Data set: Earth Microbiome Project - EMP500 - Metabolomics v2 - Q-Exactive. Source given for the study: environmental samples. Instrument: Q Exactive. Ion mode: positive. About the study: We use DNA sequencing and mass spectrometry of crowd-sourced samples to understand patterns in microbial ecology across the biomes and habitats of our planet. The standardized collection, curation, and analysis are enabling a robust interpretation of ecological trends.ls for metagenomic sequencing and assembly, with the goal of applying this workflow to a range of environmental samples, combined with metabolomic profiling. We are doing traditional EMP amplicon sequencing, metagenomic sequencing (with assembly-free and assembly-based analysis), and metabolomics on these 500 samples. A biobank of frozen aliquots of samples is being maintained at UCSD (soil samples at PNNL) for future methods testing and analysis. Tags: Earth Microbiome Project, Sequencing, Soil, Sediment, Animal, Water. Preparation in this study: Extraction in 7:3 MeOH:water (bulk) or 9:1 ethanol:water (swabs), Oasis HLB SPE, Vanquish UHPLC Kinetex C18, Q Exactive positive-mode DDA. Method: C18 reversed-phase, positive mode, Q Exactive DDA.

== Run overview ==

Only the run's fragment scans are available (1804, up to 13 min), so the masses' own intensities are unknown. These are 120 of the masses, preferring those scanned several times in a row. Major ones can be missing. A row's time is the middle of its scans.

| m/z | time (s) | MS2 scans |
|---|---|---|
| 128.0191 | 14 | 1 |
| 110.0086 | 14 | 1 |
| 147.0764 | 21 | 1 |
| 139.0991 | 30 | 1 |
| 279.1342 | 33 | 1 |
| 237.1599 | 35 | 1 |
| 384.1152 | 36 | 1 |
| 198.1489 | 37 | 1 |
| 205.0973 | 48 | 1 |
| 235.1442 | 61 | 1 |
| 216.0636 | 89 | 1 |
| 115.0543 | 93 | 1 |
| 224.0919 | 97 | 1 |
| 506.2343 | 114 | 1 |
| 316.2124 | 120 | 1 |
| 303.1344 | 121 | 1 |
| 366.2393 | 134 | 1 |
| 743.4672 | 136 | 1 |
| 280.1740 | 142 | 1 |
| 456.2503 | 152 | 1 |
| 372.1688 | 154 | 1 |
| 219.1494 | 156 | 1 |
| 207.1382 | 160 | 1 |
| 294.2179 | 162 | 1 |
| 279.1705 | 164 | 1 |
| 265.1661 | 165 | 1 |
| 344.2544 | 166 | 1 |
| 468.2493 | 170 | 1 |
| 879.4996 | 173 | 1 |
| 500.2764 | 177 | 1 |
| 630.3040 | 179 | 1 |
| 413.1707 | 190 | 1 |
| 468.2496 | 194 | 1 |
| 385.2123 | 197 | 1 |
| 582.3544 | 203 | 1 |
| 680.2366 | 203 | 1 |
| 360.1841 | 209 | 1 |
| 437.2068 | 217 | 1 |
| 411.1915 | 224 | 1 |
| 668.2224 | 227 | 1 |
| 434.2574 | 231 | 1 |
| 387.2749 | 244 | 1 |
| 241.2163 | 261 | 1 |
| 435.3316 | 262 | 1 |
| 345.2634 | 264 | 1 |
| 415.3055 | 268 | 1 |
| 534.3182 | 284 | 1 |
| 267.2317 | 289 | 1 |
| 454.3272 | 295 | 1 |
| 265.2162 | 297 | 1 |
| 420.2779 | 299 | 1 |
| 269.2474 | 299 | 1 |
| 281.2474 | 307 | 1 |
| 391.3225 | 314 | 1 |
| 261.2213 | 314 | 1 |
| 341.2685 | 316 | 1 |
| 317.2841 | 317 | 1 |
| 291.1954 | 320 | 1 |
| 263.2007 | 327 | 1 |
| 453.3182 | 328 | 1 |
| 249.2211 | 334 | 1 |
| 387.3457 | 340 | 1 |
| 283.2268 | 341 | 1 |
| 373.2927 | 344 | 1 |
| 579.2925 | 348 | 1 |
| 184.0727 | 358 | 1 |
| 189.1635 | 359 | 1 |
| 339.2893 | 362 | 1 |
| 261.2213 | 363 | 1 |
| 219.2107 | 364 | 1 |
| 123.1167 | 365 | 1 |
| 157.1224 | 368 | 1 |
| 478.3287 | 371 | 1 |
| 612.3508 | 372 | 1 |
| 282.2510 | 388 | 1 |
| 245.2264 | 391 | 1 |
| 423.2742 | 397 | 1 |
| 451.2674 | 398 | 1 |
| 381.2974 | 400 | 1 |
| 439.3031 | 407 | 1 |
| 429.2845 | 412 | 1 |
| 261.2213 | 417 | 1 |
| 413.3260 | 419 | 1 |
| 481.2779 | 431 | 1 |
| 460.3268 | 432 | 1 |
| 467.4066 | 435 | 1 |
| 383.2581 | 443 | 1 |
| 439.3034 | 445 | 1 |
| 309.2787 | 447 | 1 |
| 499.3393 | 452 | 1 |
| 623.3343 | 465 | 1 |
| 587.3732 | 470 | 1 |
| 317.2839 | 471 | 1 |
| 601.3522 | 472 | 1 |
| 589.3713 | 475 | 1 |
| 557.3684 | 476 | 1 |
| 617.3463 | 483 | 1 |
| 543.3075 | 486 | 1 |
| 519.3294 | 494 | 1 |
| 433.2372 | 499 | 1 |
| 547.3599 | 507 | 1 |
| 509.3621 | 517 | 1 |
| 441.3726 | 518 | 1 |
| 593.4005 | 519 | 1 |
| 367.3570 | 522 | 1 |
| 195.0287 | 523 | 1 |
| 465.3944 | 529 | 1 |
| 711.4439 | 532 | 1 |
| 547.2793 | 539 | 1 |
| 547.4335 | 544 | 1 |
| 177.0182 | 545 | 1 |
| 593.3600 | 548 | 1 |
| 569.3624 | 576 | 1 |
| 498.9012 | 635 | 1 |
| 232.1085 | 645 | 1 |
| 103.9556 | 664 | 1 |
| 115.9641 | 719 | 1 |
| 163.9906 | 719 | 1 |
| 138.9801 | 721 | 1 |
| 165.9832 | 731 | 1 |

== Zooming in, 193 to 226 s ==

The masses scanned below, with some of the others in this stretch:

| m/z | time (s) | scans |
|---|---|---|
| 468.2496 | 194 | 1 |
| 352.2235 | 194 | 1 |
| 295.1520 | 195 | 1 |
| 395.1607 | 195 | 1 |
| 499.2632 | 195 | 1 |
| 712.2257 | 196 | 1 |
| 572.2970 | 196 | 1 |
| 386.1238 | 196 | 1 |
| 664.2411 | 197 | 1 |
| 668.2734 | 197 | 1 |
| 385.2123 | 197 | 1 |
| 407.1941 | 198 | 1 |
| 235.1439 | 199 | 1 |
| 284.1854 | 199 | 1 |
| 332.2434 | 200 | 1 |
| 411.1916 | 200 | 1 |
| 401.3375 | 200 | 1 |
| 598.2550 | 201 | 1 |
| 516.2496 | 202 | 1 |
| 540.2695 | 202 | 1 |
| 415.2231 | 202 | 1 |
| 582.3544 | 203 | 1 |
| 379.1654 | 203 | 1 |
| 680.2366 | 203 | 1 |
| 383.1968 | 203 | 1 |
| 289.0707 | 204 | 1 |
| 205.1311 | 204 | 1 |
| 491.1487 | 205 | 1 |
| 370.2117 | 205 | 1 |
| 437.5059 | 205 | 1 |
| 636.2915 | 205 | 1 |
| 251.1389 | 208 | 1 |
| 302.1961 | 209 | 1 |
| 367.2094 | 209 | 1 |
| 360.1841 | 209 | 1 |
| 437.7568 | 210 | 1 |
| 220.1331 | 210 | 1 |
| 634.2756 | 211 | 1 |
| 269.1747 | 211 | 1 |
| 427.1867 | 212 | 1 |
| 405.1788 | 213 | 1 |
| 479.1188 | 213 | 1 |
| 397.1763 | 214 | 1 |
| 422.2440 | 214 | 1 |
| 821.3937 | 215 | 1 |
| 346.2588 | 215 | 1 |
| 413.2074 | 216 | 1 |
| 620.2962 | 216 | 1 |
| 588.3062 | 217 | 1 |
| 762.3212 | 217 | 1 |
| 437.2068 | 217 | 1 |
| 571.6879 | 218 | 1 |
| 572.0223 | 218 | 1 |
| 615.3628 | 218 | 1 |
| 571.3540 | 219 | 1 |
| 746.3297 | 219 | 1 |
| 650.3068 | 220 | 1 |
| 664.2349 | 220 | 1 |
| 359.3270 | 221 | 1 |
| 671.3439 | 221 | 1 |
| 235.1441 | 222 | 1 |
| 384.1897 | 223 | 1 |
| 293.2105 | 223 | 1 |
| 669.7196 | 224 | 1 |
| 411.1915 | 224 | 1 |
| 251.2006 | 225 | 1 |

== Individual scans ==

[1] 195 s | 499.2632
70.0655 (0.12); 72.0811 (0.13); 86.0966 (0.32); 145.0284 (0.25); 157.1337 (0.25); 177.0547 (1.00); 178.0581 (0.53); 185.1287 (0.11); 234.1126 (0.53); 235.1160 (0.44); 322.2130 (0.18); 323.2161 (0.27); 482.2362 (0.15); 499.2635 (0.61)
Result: Mass differences fit NH3 to 482.2362. Fragments with one fitting formula: 157.1337 C8H17N2O+, 86.0966 C5H12N+, 72.0811 C4H10N+, 70.0655 C4H8N+. Tentative formulas, best first: C23H36N6NaO5+ 0.08.

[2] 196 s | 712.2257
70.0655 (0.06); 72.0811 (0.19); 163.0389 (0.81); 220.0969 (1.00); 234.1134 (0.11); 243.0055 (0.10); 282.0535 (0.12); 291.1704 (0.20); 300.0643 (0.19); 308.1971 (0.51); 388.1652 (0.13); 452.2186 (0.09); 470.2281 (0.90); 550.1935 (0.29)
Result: Fragments with one fitting formula: 72.0811 C4H10N+, 70.0655 C4H8N+.

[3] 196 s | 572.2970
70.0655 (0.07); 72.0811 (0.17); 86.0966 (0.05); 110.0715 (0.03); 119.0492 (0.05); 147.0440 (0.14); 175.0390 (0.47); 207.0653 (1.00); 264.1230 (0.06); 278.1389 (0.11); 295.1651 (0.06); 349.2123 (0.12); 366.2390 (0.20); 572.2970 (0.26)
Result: Ion C30H42N3O8+, likely [M+H]+ of C30H41N3O8; structure open.
Candidates for C30H41N3O8 [M+H]+, with the chance of each: COc1cc(C=CC(=O)NCCCNCCCCNC(=O)C=Cc2cc(OC)c(OC)c(OC)c2)cc(OC)c1O (in silico) (0.08); COc1cc(C=CC(=O)NCCCCNCCCCNC(=O)C=Cc2cc(OC)c(O)c(OC)c2)cc(OC)c1O (in silico) (0.05); none of these (0.87)
Annotated peaks: 70.0655 = C4H8N+; 72.0811 = C4H10N+; 86.0966 = C5H12N+; 119.0492 = C8H7O+; 147.0440 = C9H7O2+; 175.0390 = C10H7O3+; 207.0653 = C11H11O4+; 264.1230 = C14H18NO4+; 278.1389 = C15H20NO4+; 295.1651 = C15H23N2O4+; 349.2123 = C19H29N2O4+; 366.2390 = C19H32N3O4+; 572.2970 = precursor

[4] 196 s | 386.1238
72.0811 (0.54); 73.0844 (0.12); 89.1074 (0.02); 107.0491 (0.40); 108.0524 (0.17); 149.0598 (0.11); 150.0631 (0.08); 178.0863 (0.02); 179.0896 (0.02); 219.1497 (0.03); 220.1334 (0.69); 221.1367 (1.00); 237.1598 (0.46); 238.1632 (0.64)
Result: Fragments with one fitting formula: 107.0491 C7H7O+, 72.0811 C4H10N+.

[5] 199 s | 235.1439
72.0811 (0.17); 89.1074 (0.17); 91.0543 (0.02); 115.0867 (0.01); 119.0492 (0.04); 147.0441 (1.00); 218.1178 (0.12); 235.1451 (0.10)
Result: Composition C13H19N2O2+; not identified further.
Annotated peaks: 72.0811 = C4H10N+ (C9H9NO2 lost); 89.1074 = C4H13N2+ (C9H6O2 lost); 119.0492 = C8H7O+ (C5H12N2O lost); 147.0441 = C9H7O2+ (C4H12N2 lost); 218.1178 = C13H16NO2+ (NH3 lost); 235.1451 = precursor

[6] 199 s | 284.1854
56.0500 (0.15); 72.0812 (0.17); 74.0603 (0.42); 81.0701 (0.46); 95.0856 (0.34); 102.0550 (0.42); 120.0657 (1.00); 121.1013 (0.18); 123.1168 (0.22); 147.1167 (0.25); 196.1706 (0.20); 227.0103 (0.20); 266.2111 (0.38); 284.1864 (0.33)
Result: Composition C15H26NO4+; not identified further.
Annotated peaks: 56.0500 = C3H6N+; 72.0812 = C4H10N+; 74.0603 = C3H8NO+; 81.0701 = C6H9+; 95.0856 = C7H11+ (C8H15NO4 lost); 102.0550 = C4H8NO2+ (C11H18O2 lost); 120.0657 = C4H10NO3+ (C11H16O lost); 123.1168 = C9H15+ (C6H11NO4 lost); 147.1167 = C11H15+ (C4H11NO4 lost); 284.1864 = precursor

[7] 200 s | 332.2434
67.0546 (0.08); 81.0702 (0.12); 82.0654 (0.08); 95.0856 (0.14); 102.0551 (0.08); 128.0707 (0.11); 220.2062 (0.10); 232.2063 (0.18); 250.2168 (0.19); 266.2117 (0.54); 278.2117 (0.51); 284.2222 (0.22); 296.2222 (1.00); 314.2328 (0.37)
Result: Ion C17H34NO5+, likely [M+H]+ of C17H33NO5; structure open.
Annotated peaks: 67.0546 = C5H7+; 81.0702 = C6H9+; 82.0654 = C5H8N+; 95.0856 = C7H11+; 102.0551 = C4H8NO2+; 128.0707 = C6H10NO2+; 220.2062 = C15H26N+; 232.2063 = C16H26N+; 250.2168 = C16H28NO+; 266.2117 = C16H28NO2+; 278.2117 = C17H28NO2+ (3 H2O lost); 284.2222 = C16H30NO3+ (CH4O2 lost); 296.2222 = C17H30NO3+ (2 H2O lost); 314.2328 = C17H32NO4+ (H2O lost)

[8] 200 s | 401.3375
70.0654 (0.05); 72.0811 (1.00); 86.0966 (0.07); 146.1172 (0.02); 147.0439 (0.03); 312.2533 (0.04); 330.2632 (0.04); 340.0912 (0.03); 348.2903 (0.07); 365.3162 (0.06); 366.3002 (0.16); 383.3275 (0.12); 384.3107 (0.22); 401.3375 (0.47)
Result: Ion C22H45N2O4+, likely [M+H]+ of C22H44N2O4; structure open.
Annotated peaks: 70.0654 = C4H8N+; 72.0811 = C4H10N+; 86.0966 = C5H12N+; 312.2533 = C18H34NO3+ (C4H11NO lost); 330.2632 = C18H36NO4+ (C4H9N lost); 348.2903 = C22H38NO2+ (2 H2O + NH3 lost); 365.3162 = C22H41N2O2+ (2 H2O lost); 366.3002 = C22H40NO3+ (H2O + NH3 lost); 383.3275 = C22H43N2O3+ (H2O lost); 384.3107 = C22H42NO4+ (NH3 lost); 401.3375 = precursor

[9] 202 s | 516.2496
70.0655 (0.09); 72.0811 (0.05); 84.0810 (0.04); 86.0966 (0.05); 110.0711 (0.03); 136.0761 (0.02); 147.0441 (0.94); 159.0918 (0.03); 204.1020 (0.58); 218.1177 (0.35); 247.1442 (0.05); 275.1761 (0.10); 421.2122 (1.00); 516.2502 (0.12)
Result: Fragments with one fitting formula: 86.0966 C5H12N+, 70.0655 C4H8N+. Tentative formulas, best first: C30H34N3O5+ 0.43.

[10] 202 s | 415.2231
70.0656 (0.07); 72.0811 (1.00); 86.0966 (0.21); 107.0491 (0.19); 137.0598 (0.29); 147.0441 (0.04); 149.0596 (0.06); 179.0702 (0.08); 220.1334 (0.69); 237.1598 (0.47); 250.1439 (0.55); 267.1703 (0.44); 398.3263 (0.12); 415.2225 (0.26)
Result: Ion C23H31N2O5+, likely [M+H]+ of C23H30N2O5; structure open. Class: Phenols.
Candidates for C23H30N2O5 [M+H]+, with the chance of each: COc1cc(CCC(=O)NCCCCNC(=O)CCc2ccc(O)cc2)ccc1O (in silico) (0.21); none of these (0.79)
Annotated peaks: 70.0656 = C4H8N+; 72.0811 = C4H10N+; 86.0966 = C5H12N+; 107.0491 = C7H7O+; 137.0598 = C8H9O2+; 149.0596 = C9H9O2+; 179.0702 = C10H11O3+; 220.1334 = C13H18NO2+ (C10H13NO3 lost); 237.1598 = C13H21N2O2+ (C10H10O3 lost); 250.1439 = C14H20NO3+ (C9H11NO2 lost); 267.1703 = C14H23N2O3+ (C9H8O2 lost); 415.2225 = precursor

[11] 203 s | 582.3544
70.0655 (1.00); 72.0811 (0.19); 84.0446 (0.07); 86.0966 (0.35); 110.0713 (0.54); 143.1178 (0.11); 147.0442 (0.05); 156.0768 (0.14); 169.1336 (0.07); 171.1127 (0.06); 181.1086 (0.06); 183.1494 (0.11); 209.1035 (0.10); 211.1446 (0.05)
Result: Fragments with one fitting formula: 171.1127 C8H15N2O2+, 169.1336 C9H17N2O+, 156.0768 C6H10N3O2+, 143.1178 C7H15N2O+, 110.0713 C5H8N3+, 86.0966 C5H12N+, 84.0446 C4H6NO+, 72.0811 C4H10N+, 70.0655 C4H8N+.

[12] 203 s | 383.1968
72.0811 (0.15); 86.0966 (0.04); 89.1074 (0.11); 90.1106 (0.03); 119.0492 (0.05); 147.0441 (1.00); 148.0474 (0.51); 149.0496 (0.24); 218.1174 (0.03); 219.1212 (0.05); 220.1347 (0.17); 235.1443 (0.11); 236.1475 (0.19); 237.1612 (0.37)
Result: Ion C22H27N2O4+, likely [M+H]+ of C22H26N2O4; structure open.
Candidates for C22H26N2O4 [M+H]+, with the chance of each: O=C(C=Cc1ccc(O)cc1)NCCCCNC(=O)CCc1ccc(O)cc1 (in silico) (0.14); none of these (0.86)
Annotated peaks: 72.0811 = C4H10N+; 89.1074 = C4H13N2+; 119.0492 = C8H7O+; 147.0441 = C9H7O2+; 235.1443 = C13H19N2O2+ (C9H8O2 lost)

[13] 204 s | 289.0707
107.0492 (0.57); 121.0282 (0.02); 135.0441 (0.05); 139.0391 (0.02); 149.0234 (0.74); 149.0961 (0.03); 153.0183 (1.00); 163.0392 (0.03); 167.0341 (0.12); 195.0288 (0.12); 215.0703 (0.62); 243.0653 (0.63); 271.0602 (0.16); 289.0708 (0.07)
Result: Putatively Dihydrokaempferol (C15H12O6, [M+H]+): O=C1c2c(O)cc(O)cc2OC(c2ccc(O)cc2)C1O A positional isomer or stereoisomer could give the same spectrum.
Annotated peaks: 107.0492 = C7H7O+ (C8H6O5 lost); 121.0282 = C7H5O2+ (C8H8O4 lost); 135.0441 = C8H7O2+ (C7H6O4 lost); 149.0234 = C8H5O3+ (C7H8O3 lost); 153.0183 = C7H5O4+ (C8H8O2 lost); 167.0341 = C8H7O4+ (C7H6O2 lost); 195.0288 = C9H7O5+ (C6H6O lost); 215.0703 = C13H11O3+ (C2H2O3 lost); 243.0653 = C14H11O4+ (CH2O2 lost); 271.0602 = C15H11O5+ (H2O lost); 289.0708 = precursor

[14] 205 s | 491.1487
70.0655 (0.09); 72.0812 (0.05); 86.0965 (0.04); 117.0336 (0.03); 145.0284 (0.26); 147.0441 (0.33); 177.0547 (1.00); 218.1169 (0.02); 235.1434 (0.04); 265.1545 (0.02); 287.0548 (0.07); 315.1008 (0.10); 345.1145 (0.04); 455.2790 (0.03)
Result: Ion C23H27N2O8S+, likely [M+H]+ of C23H26N2O8S; structure open.
Candidates for C23H26N2O8S [M+H]+, with the chance of each: COc1cc(C=CC(=O)NCCCCNC(=O)C=Cc2ccc(OS(=O)(=O)O)cc2)ccc1O (in silico) (0.17); COc1cc(C=CC(=O)N(CCCCN)C(=O)C=Cc2ccc(OS(=O)(=O)O)cc2)ccc1O (in silico) (0.03); none of these (0.80)
Annotated peaks: 70.0655 = C4H8N+; 72.0812 = C4H10N+; 145.0284 = C9H5O2+; 147.0441 = C9H7O2+; 177.0547 = C10H9O3+

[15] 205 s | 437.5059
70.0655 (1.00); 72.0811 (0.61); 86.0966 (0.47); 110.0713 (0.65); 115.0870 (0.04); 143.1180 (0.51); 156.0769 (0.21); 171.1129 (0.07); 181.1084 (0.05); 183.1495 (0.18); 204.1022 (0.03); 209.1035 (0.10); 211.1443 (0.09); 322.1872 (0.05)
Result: Fragments with one fitting formula: 171.1129 C8H15N2O2+, 156.0769 C6H10N3O2+, 143.1180 C7H15N2O+, 110.0713 C5H8N3+, 86.0966 C5H12N+, 72.0811 C4H10N+, 70.0655 C4H8N+.

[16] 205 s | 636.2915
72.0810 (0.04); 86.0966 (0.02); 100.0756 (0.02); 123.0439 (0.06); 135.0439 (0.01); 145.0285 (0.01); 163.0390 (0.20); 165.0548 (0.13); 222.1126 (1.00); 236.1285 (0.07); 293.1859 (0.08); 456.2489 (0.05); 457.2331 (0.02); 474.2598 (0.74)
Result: Best ion formula, uncertain: C34H42N3O9+.
Annotated peaks: 123.0439 = C7H7O2+; 163.0390 = C9H7O3+; 165.0548 = C9H9O3+; 222.1126 = C12H16NO3+; 236.1285 = C13H18NO3+; 293.1859 = C16H25N2O3+; 456.2489 = C25H34N3O5+ (C9H8O4 lost); 474.2598 = C25H36N3O6+ (C9H6O3 lost)

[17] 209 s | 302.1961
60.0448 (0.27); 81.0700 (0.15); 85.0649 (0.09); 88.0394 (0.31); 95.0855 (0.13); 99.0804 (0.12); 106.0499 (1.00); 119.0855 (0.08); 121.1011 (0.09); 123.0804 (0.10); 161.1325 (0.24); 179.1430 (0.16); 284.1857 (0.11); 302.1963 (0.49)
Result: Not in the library, but it fragments like 3-hydroxyundecanoyl serine (CCCCCCCCC(O)CC(=O)NC(CO)C(=O)O) offset by +12.0000 = +C. Likely C15H27NO5, observed as [M+H]+. The formula is firmer than the structure.
Annotated peaks: 60.0448 = C2H6NO+; 81.0700 = C6H9+; 85.0649 = C5H9O+; 88.0394 = C3H6NO2+; 95.0855 = C7H11+; 106.0499 = C3H8NO3+ (C12H20O2 lost); 119.0855 = C9H11+; 161.1325 = C12H17+; 179.1430 = C12H19O+ (C3H9NO4 lost); 284.1857 = C15H26NO4+ (H2O lost); 302.1963 = precursor

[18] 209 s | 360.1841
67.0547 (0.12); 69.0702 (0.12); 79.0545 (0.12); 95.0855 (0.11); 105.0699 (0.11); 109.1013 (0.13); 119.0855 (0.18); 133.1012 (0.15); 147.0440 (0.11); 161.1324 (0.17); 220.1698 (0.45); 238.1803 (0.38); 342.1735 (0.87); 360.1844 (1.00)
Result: Composition C17H30NO5S+; not identified further.
Annotated peaks: 67.0547 = C5H7+; 69.0702 = C5H9+; 79.0545 = C6H7+; 95.0855 = C7H11+; 105.0699 = C8H9+; 109.1013 = C8H13+; 119.0855 = C9H11+; 133.1012 = C10H13+; 147.0440 = C9H7O2+; 161.1324 = C12H17+ (C5H13NO5S lost); 220.1698 = C14H22NO+ (C3H8O4S lost); 238.1803 = C14H24NO2+ (C3H6O3S lost); 342.1735 = C17H28NO4S+ (H2O lost); 360.1844 = precursor

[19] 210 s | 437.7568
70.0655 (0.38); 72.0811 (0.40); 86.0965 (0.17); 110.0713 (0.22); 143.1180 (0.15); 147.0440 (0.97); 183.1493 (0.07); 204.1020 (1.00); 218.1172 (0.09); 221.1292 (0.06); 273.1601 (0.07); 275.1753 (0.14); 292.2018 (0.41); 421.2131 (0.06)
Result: Fragments with one fitting formula: 143.1180 C7H15N2O+, 110.0713 C5H8N3+, 86.0965 C5H12N+, 72.0811 C4H10N+, 70.0655 C4H8N+.

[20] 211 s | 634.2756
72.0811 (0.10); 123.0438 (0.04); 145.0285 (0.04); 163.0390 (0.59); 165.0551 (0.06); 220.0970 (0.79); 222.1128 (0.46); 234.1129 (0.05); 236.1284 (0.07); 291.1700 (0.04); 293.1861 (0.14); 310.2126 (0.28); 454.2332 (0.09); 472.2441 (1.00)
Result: Best ion formula, uncertain: C34H40N3O9+.
Annotated peaks: 72.0811 = C4H10N+; 163.0390 = C9H7O3+; 165.0551 = C9H9O3+; 220.0970 = C12H14NO3+; 222.1128 = C12H16NO3+; 234.1129 = C13H16NO3+; 236.1284 = C13H18NO3+; 293.1861 = C16H25N2O3+; 310.2126 = C16H28N3O3+; 454.2332 = C25H32N3O5+ (C9H8O4 lost); 472.2441 = C25H34N3O6+ (C9H6O3 lost)

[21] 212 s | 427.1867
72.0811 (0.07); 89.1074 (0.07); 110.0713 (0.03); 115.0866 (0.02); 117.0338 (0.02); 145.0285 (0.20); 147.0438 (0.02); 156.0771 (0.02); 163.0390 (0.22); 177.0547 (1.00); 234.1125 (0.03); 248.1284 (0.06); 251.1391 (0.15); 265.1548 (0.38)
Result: Ion C23H27N2O6+, likely [M+H]+ of C23H26N2O6; structure open.
Candidates for C23H26N2O6 [M+H]+, with the chance of each: COc1cc(C=CC(=O)NCCCCNC(=O)C=Cc2ccc(O)c(O)c2)ccc1O (in silico) (0.20); none of these (0.80)
Annotated peaks: 72.0811 = C4H10N+; 89.1074 = C4H13N2+; 145.0285 = C9H5O2+; 163.0390 = C9H7O3+; 177.0547 = C10H9O3+; 248.1284 = C14H18NO3+ (C9H9NO3 lost); 251.1391 = C13H19N2O3+ (C10H8O3 lost); 265.1548 = C14H21N2O3+ (C9H6O3 lost)

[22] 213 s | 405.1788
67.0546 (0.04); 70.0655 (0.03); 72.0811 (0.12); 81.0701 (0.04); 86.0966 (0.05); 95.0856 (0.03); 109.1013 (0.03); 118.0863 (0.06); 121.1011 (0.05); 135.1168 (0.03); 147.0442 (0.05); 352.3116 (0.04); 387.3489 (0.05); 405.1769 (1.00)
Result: Ion C22H26N2NaO4+, likely [M+Na]+ of C22H26N2O4; structure open. This ion alone may not settle the call.
Annotated peaks: 67.0546 = C5H7+; 70.0655 = C4H8N+; 72.0811 = C4H10N+; 81.0701 = C6H9+; 86.0966 = C5H12N+; 95.0856 = C7H11+; 109.1013 = C8H13+; 118.0863 = C5H12NO2+; 147.0442 = C9H7O2+; 405.1769 = precursor

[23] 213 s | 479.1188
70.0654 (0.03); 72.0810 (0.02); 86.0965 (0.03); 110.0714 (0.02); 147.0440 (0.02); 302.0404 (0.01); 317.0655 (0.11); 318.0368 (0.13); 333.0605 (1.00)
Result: Composition C22H23O12+; not identified further.
Annotated peaks: 317.0655 = C16H13O7+ (C6H10O5 lost); 318.0368 = C15H10O8+•; 333.0605 = C16H13O8+ (C6H10O4 lost)

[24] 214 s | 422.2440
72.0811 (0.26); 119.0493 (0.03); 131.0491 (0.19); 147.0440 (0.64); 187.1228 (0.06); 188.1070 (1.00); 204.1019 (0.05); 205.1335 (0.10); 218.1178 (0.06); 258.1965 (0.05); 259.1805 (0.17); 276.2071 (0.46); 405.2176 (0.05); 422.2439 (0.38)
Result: Level 3: related to the [M+H]+ ion of Dicoumaroyl Spermidine, O=C(C=Cc1ccc(O)cc1)NCCCCNCCCNC(=O)C=Cc1ccc(O)cc1, with -O (-15.9949 Da). That gives C25H31N3O3 ([M+H]+). Treat the relationship as a lead only.
Annotated peaks: 72.0811 = C4H10N+; 119.0493 = C8H7O+; 131.0491 = C9H7O+; 147.0440 = C9H7O2+; 187.1228 = C12H15N2+; 188.1070 = C12H14NO+; 204.1019 = C12H14NO2+; 205.1335 = C12H17N2O+; 258.1965 = C16H24N3+ (C9H8O3 lost); 259.1805 = C16H23N2O+ (C9H9NO2 lost); 276.2071 = C16H26N3O+ (C9H6O2 lost); 405.2176 = C25H29N2O3+ (NH3 lost); 422.2439 = precursor

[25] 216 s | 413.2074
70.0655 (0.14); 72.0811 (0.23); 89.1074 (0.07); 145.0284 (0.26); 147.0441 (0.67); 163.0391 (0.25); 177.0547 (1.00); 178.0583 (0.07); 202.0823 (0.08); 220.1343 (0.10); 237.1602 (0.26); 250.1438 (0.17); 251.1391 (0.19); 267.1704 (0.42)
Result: Ion C23H29N2O5+, likely [M+H]+ of C23H28N2O5; structure open.
Candidates for C23H28N2O5 [M+H]+, with the chance of each: COc1cc(C=CC(=O)NCCCCNC(=O)CCc2ccc(O)cc2)ccc1O (in silico) (0.16); none of these (0.84)
Annotated peaks: 70.0655 = C4H8N+; 72.0811 = C4H10N+; 89.1074 = C4H13N2+; 145.0284 = C9H5O2+; 147.0441 = C9H7O2+; 163.0391 = C9H7O3+; 177.0547 = C10H9O3+; 237.1602 = C13H21N2O2+ (C10H8O3 lost); 250.1438 = C14H20NO3+ (C9H9NO2 lost); 251.1391 = C13H19N2O3+ (C10H10O2 lost); 267.1704 = C14H23N2O3+ (C9H6O2 lost)

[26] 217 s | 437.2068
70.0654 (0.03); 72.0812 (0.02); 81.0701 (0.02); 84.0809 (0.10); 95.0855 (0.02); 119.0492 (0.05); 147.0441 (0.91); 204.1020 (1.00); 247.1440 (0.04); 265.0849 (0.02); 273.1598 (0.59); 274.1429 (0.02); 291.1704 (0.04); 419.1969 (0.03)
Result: Ion C25H29N2O5+, likely [M+H]+ of C25H28N2O5; structure open.
Annotated peaks: 84.0809 = C5H10N+; 119.0492 = C8H7O+; 147.0441 = C9H7O2+; 204.1020 = C12H14NO2+; 247.1440 = C14H19N2O2+ (C11H10O3 lost); 273.1598 = C16H21N2O2+ (C9H8O3 lost); 291.1704 = C16H23N2O3+ (C9H6O2 lost)

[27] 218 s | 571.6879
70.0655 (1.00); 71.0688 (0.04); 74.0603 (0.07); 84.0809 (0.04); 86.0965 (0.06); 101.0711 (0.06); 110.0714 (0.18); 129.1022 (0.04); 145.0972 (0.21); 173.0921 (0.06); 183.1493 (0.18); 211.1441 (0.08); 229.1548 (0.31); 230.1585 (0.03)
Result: Fragments with one fitting formula: 173.0921 C7H13N2O3+, 145.0972 C6H13N2O2+, 110.0714 C5H8N3+, 101.0711 C4H9N2O+, 86.0965 C5H12N+, 74.0603 C3H8NO+, 70.0655 C4H8N+.

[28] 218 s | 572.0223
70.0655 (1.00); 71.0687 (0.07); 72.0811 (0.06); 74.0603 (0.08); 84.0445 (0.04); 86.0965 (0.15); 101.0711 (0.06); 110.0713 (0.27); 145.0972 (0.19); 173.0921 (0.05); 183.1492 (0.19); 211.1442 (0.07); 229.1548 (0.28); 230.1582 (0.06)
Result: Fragments with one fitting formula: 173.0921 C7H13N2O3+, 145.0972 C6H13N2O2+, 110.0713 C5H8N3+, 101.0711 C4H9N2O+, 86.0965 C5H12N+, 74.0603 C3H8NO+, 72.0811 C4H10N+, 70.0655 C4H8N+.

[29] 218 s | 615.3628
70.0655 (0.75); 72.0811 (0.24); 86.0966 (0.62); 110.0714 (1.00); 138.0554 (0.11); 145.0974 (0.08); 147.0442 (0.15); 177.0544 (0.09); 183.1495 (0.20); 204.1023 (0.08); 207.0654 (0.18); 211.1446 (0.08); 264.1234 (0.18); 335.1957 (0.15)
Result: Fragments with one fitting formula: 145.0974 C6H13N2O2+, 138.0554 C7H8NO2+, 110.0714 C5H8N3+, 86.0966 C5H12N+, 72.0811 C4H10N+, 70.0655 C4H8N+.

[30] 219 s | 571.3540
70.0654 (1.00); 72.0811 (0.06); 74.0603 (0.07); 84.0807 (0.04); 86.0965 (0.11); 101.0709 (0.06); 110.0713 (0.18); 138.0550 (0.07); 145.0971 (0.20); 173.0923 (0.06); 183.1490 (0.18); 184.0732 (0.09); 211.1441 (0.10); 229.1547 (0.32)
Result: Fragments with one fitting formula: 173.0923 C7H13N2O3+, 145.0971 C6H13N2O2+, 138.0550 C7H8NO2+, 110.0713 C5H8N3+, 101.0709 C4H9N2O+, 86.0965 C5H12N+, 74.0603 C3H8NO+, 72.0811 C4H10N+, 70.0654 C4H8N+.

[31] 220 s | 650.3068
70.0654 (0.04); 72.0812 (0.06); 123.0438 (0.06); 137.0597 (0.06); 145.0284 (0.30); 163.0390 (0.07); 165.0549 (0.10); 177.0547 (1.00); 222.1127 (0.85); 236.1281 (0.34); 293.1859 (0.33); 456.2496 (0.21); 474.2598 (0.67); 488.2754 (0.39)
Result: Fragments with one fitting formula: 137.0597 C8H9O2+, 123.0438 C7H7O2+, 72.0812 C4H10N+. Tentative formulas, best first: C35H44N3O9+ 0.16.

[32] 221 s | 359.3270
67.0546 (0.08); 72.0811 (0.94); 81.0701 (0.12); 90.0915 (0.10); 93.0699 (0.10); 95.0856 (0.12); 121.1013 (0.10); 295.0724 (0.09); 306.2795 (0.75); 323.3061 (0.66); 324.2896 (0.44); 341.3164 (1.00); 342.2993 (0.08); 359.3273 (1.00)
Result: Ion C20H43N2O3+, likely [M+H]+ of C20H42N2O3; structure open.
Candidates for C20H42N2O3 [M+H]+, with the chance of each: NCCCCNC(=O)CCCCCCCCC(O)CCCCCCO (in silico) (0.09); NCCCCNC(=O)CCCCCCCC(O)CCCCCCCO (in silico) (0.07); none of these (0.84)
Annotated peaks: 67.0546 = C5H7+; 72.0811 = C4H10N+; 81.0701 = C6H9+; 90.0915 = C4H12NO+; 93.0699 = C7H9+; 95.0856 = C7H11+; 306.2795 = C20H36NO+ (2 H2O + NH3 lost); 323.3061 = C20H39N2O+ (2 H2O lost); 324.2896 = C20H38NO2+ (H2O + NH3 lost); 341.3164 = C20H41N2O2+ (H2O lost); 342.2993 = C20H40NO3+ (NH3 lost); 359.3273 = precursor

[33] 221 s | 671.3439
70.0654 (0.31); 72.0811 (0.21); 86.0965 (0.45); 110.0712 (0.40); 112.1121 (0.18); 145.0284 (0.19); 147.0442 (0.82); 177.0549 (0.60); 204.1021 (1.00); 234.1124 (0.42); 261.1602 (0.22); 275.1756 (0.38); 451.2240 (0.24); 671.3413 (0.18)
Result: Best ion formula, uncertain: C38H47N4O7+.
Annotated peaks: 70.0654 = C4H8N+; 72.0811 = C4H10N+; 86.0965 = C5H12N+; 110.0712 = C5H8N3+; 112.1121 = C7H14N+; 145.0284 = C9H5O2+; 147.0442 = C9H7O2+; 177.0549 = C10H9O3+; 204.1021 = C12H14NO2+; 234.1124 = C13H16NO3+; 261.1602 = C15H21N2O2+; 275.1756 = C16H23N2O2+; 451.2240 = C26H31N2O5+; 671.3413 = precursor

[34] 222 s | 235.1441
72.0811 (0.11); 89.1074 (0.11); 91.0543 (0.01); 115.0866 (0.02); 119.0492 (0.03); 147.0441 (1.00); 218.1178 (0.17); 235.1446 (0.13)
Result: C13H18N2O2, [M+H]+: Coumaroyl putrescin or an isomer (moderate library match). NCCCCNC(=O)C=Cc1ccc(O)cc1.
Annotated peaks: 89.1074 = C4H13N2+ (C9H6O2 lost); 91.0543 = C7H7+ (C6H12N2O2 lost); 119.0492 = C8H7O+ (C5H12N2O lost); 147.0441 = C9H7O2+ (C4H12N2 lost); 218.1178 = C13H16NO2+ (NH3 lost); 235.1446 = precursor

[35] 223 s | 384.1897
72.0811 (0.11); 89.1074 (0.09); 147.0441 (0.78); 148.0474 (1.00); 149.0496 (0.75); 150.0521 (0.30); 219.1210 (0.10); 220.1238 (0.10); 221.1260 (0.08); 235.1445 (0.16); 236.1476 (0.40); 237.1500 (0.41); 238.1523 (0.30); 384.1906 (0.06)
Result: Best ion formula, uncertain: C19H27N3NaO4+.
Annotated peaks: 72.0811 = C4H10N+; 89.1074 = C4H13N2+; 147.0441 = C9H7O2+; 148.0474 = C5H7N3NaO+; 220.1238 = C17H16+•; 221.1260 = C10H18N2NaO2+ (C9H9NO2 lost); 235.1445 = C13H19N2O2+ (C6H8NNaO2 lost); 238.1523 = C10H21N3NaO2+ (C9H6O2 lost); 384.1906 = precursor

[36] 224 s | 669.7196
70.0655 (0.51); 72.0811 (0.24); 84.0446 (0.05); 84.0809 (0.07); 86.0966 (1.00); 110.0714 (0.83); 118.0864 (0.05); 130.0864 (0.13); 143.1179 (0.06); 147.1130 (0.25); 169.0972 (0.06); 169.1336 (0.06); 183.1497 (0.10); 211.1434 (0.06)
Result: Fragments with one fitting formula: 169.1336 C9H17N2O+, 169.0972 C8H13N2O2+, 147.1130 C6H15N2O2+, 143.1179 C7H15N2O+, 130.0864 C6H12NO2+, 118.0864 C5H12NO2+, 110.0714 C5H8N3+, 86.0966 C5H12N+, 84.0809 C5H10N+, 72.0811 C4H10N+, 70.0655 C4H8N+.

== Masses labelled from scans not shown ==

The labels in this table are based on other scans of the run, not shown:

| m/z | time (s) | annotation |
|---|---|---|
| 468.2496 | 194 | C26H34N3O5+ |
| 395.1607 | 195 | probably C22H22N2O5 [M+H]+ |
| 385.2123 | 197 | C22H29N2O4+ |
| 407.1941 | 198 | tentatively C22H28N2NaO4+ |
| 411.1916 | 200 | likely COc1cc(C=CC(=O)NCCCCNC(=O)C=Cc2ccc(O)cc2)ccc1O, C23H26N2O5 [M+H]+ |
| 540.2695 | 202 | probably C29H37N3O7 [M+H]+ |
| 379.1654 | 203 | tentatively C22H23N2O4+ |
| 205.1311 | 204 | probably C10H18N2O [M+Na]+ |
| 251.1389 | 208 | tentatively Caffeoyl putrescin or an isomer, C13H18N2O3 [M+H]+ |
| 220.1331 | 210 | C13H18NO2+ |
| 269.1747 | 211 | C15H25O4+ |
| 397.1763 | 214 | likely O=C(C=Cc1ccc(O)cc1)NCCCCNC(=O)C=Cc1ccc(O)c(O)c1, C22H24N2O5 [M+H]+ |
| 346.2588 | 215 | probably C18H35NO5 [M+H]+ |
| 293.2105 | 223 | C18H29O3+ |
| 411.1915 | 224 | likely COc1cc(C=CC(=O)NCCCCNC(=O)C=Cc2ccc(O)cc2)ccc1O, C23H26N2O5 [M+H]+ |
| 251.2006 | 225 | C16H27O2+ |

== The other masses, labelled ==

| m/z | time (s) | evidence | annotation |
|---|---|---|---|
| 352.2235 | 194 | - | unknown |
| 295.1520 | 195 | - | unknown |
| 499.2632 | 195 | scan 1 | unknown |
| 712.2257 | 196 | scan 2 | unknown |
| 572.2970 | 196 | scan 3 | probably C30H41N3O8 [M+H]+ |
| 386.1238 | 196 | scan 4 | unknown |
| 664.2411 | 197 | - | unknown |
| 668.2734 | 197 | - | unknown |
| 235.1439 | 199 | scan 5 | C13H19N2O2+ |
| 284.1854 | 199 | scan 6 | C15H26NO4+ |
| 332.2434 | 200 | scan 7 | probably C17H33NO5 [M+H]+ |
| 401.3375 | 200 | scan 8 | probably C22H44N2O4 [M+H]+ |
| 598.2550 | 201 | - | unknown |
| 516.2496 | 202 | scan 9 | unknown |
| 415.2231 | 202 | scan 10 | probably C23H30N2O5 [M+H]+ |
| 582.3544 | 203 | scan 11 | unknown |
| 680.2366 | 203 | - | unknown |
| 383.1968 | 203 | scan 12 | probably C22H26N2O4 [M+H]+ |
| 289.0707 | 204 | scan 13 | putatively Dihydrokaempferol, C15H12O6 [M+H]+ |
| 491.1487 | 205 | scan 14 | probably C23H26N2O8S [M+H]+ |
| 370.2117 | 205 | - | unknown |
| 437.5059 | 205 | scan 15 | unknown |
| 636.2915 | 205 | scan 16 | tentatively C34H42N3O9+ |
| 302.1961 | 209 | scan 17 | probably C15H27NO5 [M+H]+ |
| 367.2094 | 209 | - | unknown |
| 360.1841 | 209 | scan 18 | C17H30NO5S+ |
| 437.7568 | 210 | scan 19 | unknown |
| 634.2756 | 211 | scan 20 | tentatively C34H40N3O9+ |
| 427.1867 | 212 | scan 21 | probably C23H26N2O6 [M+H]+ |
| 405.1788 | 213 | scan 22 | probably C22H26N2O4 [M+Na]+ |
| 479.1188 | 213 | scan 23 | C22H23O12+ |
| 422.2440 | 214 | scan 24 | probably C25H31N3O3 [M+H]+ |
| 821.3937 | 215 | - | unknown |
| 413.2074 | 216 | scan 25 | probably C23H28N2O5 [M+H]+ |
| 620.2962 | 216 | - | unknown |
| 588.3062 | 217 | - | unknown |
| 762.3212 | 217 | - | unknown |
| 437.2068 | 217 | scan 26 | probably C25H28N2O5 [M+H]+ |
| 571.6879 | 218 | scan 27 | unknown |
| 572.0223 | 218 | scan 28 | unknown |
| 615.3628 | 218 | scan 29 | unknown |
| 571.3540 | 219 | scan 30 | unknown |
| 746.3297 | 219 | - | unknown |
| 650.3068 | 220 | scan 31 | unknown |
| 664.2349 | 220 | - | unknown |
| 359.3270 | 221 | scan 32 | probably C20H42N2O3 [M+H]+ |
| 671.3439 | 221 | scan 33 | tentatively C38H47N4O7+ |
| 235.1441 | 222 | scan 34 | tentatively Coumaroyl putrescin or an isomer, C13H18N2O2 [M+H]+ |
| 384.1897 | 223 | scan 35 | tentatively C19H27N3NaO4+ |
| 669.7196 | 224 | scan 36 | unknown |